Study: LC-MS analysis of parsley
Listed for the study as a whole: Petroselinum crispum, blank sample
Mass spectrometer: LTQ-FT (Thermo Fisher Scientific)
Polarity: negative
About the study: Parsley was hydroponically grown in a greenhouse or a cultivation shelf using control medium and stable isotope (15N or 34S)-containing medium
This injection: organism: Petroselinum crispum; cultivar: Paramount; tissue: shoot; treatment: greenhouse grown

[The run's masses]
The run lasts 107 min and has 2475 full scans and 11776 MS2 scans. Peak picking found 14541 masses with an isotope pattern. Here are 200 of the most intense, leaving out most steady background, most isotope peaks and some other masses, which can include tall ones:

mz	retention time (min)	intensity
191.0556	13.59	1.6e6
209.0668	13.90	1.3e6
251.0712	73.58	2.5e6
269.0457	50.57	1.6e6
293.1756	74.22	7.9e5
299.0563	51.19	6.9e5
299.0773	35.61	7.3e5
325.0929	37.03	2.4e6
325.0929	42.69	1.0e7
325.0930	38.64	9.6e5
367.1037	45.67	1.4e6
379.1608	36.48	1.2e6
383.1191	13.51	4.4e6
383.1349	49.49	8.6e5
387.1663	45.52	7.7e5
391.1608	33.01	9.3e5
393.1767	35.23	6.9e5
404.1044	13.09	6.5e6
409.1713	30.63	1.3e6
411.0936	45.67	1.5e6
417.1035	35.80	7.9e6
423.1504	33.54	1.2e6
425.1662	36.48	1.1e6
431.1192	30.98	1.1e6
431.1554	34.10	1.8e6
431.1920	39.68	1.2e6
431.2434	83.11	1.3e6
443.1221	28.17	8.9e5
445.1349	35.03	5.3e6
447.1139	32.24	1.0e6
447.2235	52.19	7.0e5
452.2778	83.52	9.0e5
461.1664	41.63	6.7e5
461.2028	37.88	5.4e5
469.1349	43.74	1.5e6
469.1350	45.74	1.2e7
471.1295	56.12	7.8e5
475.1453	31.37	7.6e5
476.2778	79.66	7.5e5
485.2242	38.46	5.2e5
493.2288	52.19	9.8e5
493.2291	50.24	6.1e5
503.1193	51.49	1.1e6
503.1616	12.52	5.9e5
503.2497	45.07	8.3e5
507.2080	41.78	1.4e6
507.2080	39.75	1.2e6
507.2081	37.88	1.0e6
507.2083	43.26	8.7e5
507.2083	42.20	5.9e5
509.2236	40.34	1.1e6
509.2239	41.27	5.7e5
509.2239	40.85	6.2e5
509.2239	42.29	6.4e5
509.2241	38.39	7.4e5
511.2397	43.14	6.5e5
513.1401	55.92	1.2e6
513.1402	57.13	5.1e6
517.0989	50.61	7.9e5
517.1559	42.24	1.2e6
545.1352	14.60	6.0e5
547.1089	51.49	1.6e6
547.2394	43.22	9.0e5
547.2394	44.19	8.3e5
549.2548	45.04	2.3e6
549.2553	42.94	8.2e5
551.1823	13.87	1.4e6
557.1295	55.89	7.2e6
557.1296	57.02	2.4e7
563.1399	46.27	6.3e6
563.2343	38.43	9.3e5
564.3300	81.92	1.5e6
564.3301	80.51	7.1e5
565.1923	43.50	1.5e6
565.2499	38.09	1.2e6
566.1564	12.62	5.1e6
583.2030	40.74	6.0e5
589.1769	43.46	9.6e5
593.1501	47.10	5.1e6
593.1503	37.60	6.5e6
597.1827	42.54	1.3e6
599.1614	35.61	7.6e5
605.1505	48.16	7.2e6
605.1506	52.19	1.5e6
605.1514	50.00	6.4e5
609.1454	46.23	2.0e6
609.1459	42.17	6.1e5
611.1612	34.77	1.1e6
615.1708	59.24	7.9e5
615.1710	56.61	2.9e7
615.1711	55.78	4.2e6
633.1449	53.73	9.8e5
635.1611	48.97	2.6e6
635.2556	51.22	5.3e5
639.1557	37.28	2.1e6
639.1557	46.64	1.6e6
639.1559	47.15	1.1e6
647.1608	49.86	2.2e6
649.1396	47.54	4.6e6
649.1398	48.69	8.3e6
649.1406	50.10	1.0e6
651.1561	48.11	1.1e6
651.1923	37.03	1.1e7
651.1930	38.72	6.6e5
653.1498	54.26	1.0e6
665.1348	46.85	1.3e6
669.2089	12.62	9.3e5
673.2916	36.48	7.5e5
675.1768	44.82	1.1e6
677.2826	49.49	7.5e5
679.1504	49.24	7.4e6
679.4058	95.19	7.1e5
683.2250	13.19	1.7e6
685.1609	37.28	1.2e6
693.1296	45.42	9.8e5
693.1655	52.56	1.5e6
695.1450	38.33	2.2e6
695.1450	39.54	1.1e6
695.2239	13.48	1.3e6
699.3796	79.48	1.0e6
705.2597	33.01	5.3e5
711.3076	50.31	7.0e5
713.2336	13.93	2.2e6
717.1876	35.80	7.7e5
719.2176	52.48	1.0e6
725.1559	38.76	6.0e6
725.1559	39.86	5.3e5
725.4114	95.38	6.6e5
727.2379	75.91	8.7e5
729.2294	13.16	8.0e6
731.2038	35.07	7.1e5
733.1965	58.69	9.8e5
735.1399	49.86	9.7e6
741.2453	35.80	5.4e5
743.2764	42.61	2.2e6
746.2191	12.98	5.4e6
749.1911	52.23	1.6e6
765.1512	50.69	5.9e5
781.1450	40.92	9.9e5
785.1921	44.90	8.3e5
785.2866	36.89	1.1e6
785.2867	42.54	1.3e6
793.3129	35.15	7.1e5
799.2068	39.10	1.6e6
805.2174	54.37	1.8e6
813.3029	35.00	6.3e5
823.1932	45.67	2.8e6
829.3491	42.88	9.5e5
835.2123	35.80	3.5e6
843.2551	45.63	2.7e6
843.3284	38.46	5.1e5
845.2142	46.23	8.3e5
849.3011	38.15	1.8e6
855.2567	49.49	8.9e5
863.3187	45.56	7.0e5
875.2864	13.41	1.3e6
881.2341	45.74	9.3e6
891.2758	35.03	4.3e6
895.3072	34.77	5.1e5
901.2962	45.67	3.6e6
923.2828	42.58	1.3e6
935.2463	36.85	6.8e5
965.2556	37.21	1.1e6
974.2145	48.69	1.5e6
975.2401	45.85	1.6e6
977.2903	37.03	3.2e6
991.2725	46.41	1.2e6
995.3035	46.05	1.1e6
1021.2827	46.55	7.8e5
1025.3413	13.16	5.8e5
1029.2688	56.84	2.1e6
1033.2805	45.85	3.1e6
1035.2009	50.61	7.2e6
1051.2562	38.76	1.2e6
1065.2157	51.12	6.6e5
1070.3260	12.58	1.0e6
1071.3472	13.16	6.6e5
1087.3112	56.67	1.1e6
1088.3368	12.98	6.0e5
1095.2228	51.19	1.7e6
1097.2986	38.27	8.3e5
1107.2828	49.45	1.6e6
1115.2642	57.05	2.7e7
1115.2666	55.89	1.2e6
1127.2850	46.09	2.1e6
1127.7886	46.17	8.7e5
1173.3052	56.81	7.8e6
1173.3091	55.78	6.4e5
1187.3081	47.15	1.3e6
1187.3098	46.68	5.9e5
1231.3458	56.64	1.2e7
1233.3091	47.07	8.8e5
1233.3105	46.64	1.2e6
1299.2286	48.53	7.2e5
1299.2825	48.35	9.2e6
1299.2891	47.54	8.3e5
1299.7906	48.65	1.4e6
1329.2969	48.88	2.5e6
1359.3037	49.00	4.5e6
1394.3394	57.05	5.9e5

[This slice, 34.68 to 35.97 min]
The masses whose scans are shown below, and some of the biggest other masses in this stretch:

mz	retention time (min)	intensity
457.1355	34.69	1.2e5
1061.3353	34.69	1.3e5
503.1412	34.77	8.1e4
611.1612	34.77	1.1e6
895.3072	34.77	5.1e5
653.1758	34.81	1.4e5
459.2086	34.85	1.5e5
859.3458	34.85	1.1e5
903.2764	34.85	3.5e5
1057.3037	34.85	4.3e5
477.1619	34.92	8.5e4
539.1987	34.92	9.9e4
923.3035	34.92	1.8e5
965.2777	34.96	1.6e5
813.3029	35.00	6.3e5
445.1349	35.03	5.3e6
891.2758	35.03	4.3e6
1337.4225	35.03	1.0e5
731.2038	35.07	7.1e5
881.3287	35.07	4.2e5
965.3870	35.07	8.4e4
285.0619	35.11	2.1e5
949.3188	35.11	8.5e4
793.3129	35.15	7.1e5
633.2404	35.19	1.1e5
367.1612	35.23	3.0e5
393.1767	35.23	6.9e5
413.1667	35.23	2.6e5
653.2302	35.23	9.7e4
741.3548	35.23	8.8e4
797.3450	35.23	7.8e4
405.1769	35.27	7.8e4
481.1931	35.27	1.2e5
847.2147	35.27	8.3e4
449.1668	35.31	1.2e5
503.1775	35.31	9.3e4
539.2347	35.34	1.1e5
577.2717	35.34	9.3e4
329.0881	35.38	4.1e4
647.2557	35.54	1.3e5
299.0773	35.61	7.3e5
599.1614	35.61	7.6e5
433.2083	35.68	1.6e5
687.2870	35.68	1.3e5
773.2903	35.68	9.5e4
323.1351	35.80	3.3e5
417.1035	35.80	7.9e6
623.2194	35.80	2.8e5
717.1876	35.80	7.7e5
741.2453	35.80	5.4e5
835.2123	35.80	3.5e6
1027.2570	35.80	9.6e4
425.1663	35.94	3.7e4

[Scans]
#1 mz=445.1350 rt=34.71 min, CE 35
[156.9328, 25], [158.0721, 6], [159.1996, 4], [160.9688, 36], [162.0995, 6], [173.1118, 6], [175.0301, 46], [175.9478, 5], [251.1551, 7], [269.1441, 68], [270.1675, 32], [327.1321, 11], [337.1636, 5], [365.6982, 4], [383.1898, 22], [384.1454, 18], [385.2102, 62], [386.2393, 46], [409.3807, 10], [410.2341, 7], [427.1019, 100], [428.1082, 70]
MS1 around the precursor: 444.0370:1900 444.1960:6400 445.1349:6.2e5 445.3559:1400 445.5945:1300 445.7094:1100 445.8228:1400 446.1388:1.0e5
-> Neutral losses: NH3 to 428.1082.

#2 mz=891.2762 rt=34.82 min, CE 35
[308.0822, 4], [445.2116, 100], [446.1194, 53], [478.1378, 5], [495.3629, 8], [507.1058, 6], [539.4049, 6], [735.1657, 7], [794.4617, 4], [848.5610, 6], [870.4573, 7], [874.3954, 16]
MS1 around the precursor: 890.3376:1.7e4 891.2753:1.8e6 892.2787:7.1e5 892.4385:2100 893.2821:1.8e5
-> Best ion formula, uncertain: C38H51O24-. A better scan would help confirm this.

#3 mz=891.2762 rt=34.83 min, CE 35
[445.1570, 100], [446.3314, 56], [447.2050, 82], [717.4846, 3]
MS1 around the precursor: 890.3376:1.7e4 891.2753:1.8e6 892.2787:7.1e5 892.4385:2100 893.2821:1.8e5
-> Best ion formula, uncertain: C38H51O24-. A better scan would help confirm this.

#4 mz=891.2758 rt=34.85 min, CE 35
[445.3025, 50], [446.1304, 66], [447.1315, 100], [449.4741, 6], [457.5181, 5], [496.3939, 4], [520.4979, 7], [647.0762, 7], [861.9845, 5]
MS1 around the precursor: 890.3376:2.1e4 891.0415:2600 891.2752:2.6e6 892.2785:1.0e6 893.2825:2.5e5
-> Best ion formula, uncertain: C38H51O24-. A better scan would help confirm this. (p = 0.84).
Assigned peaks:
m/z 446.1304 C33H18O2-•
m/z 447.1315 C22H23O10-
m/z 647.0762 C24H23O21-

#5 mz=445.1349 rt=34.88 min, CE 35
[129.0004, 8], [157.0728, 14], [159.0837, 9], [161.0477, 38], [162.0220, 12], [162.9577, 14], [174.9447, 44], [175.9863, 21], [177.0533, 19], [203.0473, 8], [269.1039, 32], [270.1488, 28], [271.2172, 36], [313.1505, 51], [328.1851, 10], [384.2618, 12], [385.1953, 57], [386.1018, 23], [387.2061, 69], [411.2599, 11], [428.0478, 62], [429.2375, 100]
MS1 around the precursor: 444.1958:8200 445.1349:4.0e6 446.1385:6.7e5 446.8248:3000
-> Best ion formula, uncertain: C19H25O12-. A better scan would help confirm this. Some main peaks are unassigned, so the spectrum may be mixed.

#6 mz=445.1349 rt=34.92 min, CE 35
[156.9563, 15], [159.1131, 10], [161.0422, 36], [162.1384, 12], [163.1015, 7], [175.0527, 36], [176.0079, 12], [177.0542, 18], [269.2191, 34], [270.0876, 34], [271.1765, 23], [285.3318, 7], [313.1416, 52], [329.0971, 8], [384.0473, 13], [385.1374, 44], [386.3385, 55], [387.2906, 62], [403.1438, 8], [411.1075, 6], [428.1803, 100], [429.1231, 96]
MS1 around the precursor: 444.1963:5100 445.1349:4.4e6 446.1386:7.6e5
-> Best ion formula, uncertain: C19H25O12-. A better scan would help confirm this. Some main peaks are unassigned, so the spectrum may be mixed.

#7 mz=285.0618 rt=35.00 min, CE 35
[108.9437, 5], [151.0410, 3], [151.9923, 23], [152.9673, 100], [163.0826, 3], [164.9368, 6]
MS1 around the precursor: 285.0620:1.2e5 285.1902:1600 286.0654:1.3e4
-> C10H13ClF3N2O2- fits the precursor's mass; [M-H]- of C10H14ClF3N2O2. Structure not assigned.
Assigned peaks:
m/z 151.9923 C4H4ClFNO2-
m/z 152.9673 C3ClF2N2O-

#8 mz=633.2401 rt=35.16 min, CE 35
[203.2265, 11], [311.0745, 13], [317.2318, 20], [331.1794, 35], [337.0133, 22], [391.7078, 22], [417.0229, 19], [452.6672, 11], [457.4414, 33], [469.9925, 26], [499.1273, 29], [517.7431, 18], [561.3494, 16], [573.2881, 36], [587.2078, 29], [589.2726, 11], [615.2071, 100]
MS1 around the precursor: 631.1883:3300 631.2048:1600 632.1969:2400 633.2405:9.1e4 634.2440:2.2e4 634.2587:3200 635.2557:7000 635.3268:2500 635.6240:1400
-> Best ion formula, uncertain: C28H41O16-. A better scan would help confirm this. Some main peaks are unassigned, so the spectrum may be mixed.

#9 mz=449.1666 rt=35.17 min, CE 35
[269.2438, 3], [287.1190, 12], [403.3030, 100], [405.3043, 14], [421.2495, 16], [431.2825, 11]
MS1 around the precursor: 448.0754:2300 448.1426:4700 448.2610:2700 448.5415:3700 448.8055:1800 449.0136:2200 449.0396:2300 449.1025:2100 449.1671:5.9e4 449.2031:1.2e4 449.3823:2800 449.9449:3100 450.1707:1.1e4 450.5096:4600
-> Best ion formula, uncertain: C19H29O12-. A better scan would help confirm this. Some main peaks are unassigned, so the spectrum may be mixed.

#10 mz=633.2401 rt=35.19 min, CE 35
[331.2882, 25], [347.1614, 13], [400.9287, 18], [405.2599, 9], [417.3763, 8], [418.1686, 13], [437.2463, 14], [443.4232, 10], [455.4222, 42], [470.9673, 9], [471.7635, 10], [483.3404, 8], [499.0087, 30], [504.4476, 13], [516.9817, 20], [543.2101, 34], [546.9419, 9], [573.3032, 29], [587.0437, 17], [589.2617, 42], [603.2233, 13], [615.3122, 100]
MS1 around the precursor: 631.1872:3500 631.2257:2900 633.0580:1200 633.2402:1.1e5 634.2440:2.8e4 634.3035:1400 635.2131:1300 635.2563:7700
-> Best ion formula, uncertain: C28H41O16-. A better scan would help confirm this. Some main peaks are unassigned, so the spectrum may be mixed.

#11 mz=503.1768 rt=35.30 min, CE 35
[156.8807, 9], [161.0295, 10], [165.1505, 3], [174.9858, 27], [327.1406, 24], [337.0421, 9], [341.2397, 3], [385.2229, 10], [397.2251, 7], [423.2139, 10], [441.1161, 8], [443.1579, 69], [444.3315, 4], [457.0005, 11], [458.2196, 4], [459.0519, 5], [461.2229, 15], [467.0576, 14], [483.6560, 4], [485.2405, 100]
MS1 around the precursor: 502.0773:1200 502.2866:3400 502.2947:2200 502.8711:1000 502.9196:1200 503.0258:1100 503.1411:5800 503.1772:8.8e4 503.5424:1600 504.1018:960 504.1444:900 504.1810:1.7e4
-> Best ion formula, uncertain: C22H31O13-. Some main peaks are unassigned, so the spectrum may be mixed.

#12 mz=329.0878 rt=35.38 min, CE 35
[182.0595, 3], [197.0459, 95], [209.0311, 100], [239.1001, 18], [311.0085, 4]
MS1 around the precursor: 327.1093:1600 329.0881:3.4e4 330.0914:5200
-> Best ion formula, uncertain: C14H17O9-. (p = 0.76).
Assigned peaks:
m/z 197.0459 C9H9O5-
m/z 209.0311 C6H9O8-

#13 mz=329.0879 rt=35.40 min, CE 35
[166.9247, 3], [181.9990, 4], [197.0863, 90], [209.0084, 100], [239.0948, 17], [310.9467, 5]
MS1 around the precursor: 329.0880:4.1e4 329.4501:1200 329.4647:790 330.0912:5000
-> Best ion formula, uncertain: C14H17O9-. A better scan would help confirm this.

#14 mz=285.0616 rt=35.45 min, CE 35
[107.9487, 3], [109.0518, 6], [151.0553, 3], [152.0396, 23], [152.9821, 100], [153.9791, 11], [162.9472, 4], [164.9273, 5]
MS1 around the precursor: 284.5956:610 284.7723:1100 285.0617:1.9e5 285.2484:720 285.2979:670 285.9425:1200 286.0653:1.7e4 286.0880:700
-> Reads as inorganic or metal-containing ion. (p = 0.65)

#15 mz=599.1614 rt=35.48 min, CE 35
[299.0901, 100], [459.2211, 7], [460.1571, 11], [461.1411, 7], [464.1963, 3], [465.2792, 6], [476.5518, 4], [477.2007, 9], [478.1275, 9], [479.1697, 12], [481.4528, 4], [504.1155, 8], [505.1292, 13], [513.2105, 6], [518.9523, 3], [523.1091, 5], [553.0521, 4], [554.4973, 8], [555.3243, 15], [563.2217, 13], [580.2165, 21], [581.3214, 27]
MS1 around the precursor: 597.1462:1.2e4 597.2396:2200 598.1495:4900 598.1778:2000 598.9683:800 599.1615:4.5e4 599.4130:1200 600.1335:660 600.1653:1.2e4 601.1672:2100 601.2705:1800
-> Best ion formula, uncertain: C26H31O16-. A better scan would help confirm this.

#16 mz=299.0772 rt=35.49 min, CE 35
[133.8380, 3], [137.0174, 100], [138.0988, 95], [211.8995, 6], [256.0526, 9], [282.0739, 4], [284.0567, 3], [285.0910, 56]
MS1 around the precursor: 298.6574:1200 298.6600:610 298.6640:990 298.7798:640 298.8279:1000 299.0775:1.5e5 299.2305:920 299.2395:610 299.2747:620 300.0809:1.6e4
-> Best ion formula, uncertain: C13H15O8-. May be an in-source fragment. Some main peaks are unassigned, so the spectrum may be mixed.

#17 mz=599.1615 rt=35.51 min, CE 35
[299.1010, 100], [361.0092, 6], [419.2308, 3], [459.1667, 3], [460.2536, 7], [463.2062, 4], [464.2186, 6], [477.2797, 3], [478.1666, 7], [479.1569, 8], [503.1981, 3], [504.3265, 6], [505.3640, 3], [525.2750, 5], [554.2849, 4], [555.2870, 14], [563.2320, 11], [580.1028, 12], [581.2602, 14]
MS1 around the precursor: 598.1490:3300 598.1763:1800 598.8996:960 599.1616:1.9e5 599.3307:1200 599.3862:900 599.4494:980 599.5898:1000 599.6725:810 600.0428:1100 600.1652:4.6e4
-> Best ion formula, uncertain: C26H31O16-. A better scan would help confirm this.

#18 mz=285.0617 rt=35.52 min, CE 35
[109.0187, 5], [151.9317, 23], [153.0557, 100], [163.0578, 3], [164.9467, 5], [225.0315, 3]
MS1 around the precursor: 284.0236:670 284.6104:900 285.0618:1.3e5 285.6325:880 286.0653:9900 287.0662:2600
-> Tentative formulas, best first: C12H13O8-, score 0.79. The first would be C12H14O8 as [M-H]-.

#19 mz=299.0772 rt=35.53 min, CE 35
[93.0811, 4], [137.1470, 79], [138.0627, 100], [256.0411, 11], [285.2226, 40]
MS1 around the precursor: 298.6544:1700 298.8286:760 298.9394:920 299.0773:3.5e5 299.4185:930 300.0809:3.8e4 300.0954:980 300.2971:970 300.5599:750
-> Best ion formula, uncertain: C13H15O8-. May be an in-source fragment. Some main peaks are unassigned, so the spectrum may be mixed.

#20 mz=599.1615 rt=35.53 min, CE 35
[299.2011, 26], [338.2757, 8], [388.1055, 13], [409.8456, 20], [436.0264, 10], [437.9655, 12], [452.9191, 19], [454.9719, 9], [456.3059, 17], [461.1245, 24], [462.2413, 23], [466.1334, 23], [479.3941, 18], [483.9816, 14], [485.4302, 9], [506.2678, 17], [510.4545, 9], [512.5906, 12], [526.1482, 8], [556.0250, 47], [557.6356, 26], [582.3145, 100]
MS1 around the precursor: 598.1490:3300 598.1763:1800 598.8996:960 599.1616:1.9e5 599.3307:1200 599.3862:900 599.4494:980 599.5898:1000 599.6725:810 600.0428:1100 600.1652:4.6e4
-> Best ion formula, uncertain: C26H31O16-. Some main peaks are unassigned, so the spectrum may be mixed.

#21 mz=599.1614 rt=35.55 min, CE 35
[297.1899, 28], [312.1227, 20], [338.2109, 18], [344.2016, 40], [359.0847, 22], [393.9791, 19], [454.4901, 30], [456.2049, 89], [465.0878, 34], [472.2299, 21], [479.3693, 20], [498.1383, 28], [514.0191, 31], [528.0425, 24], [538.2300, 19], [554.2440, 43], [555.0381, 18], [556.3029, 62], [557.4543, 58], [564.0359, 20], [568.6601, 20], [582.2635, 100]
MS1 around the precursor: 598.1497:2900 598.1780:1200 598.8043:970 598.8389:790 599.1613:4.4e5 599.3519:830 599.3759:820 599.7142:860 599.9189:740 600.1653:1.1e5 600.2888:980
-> Best ion formula, uncertain: C26H31O16-. Some main peaks are unassigned, so the spectrum may be mixed.

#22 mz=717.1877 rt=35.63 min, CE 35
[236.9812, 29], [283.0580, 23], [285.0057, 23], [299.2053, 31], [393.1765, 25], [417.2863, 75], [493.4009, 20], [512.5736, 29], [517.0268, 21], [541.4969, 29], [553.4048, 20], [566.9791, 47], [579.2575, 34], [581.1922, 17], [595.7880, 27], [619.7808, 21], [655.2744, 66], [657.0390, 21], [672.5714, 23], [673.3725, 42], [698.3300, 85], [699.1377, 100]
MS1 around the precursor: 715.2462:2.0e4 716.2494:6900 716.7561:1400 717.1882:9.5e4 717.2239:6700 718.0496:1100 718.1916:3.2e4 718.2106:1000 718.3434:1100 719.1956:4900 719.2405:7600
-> Best ion formula, uncertain: C30H37O20-. Some main peaks are unassigned, so the spectrum may be mixed.

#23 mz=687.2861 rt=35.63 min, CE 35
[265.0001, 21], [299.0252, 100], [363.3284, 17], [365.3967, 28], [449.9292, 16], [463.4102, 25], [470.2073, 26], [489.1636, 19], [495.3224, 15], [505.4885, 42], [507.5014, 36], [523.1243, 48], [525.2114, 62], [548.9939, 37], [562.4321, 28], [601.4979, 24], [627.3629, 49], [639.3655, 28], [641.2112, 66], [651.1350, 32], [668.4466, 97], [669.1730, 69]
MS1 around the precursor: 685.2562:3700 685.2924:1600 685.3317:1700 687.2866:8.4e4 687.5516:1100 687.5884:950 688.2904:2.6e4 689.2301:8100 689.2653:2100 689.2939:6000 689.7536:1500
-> Best ion formula, uncertain: C32H47O16-. Some main peaks are unassigned, so the spectrum may be mixed.

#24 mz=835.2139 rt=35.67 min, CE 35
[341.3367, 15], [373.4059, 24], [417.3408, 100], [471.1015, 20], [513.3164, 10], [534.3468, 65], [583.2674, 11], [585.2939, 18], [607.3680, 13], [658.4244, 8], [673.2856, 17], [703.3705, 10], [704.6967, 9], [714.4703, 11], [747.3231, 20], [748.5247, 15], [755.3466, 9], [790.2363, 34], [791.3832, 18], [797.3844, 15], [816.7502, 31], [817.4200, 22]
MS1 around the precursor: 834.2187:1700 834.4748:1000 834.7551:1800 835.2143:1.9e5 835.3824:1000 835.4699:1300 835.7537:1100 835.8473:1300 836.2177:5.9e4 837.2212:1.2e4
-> Best ion formula, uncertain: C34H43O24-. Some main peaks are unassigned, so the spectrum may be mixed.

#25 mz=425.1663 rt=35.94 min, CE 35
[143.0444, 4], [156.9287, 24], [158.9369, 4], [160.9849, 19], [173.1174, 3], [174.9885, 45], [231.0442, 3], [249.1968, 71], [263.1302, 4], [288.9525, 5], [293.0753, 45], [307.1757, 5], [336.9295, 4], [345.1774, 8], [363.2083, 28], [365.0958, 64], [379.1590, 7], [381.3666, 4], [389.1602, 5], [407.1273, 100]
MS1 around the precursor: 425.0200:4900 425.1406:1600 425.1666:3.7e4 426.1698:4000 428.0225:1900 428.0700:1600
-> Best ion formula, uncertain: C17H29O12-. Some main peaks are unassigned, so the spectrum may be mixed.

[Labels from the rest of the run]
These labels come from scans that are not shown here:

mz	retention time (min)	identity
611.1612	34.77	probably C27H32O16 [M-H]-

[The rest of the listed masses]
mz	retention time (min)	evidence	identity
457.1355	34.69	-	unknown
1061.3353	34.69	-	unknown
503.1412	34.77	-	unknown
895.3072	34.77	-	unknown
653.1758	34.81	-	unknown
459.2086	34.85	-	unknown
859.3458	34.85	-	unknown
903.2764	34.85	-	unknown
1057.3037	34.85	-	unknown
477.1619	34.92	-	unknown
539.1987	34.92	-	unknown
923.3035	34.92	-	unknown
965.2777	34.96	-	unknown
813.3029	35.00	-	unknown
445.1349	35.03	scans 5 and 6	tentatively C19H25O12- (the spectrum may be mixed)
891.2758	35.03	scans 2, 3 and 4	tentatively C38H51O24-
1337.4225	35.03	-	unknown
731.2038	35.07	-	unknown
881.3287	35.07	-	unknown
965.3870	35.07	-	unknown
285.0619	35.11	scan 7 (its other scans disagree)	probably C10H14ClF3N2O2 [M-H]-
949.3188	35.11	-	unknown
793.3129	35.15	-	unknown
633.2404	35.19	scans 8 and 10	tentatively C28H41O16- (the spectrum may be mixed)
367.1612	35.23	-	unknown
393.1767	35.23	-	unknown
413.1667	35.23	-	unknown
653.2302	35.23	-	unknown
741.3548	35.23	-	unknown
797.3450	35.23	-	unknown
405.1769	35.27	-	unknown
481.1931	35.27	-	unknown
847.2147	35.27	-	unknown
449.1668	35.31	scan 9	tentatively C19H29O12- (the spectrum may be mixed)
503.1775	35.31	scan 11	tentatively C22H31O13- (the spectrum may be mixed)
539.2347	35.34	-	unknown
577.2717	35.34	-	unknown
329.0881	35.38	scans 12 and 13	tentatively C14H17O9-
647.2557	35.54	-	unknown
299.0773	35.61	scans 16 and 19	tentatively C13H15O8- (the spectrum may be mixed)
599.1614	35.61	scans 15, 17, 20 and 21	tentatively C26H31O16-
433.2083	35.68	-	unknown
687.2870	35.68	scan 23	tentatively C32H47O16- (the spectrum may be mixed)
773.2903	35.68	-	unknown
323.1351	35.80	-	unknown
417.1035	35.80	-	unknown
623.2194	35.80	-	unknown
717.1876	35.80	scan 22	tentatively C30H37O20- (the spectrum may be mixed)
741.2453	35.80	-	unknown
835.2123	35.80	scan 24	tentatively C34H43O24- (the spectrum may be mixed)
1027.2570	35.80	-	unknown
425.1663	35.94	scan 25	tentatively C17H29O12- (the spectrum may be mixed)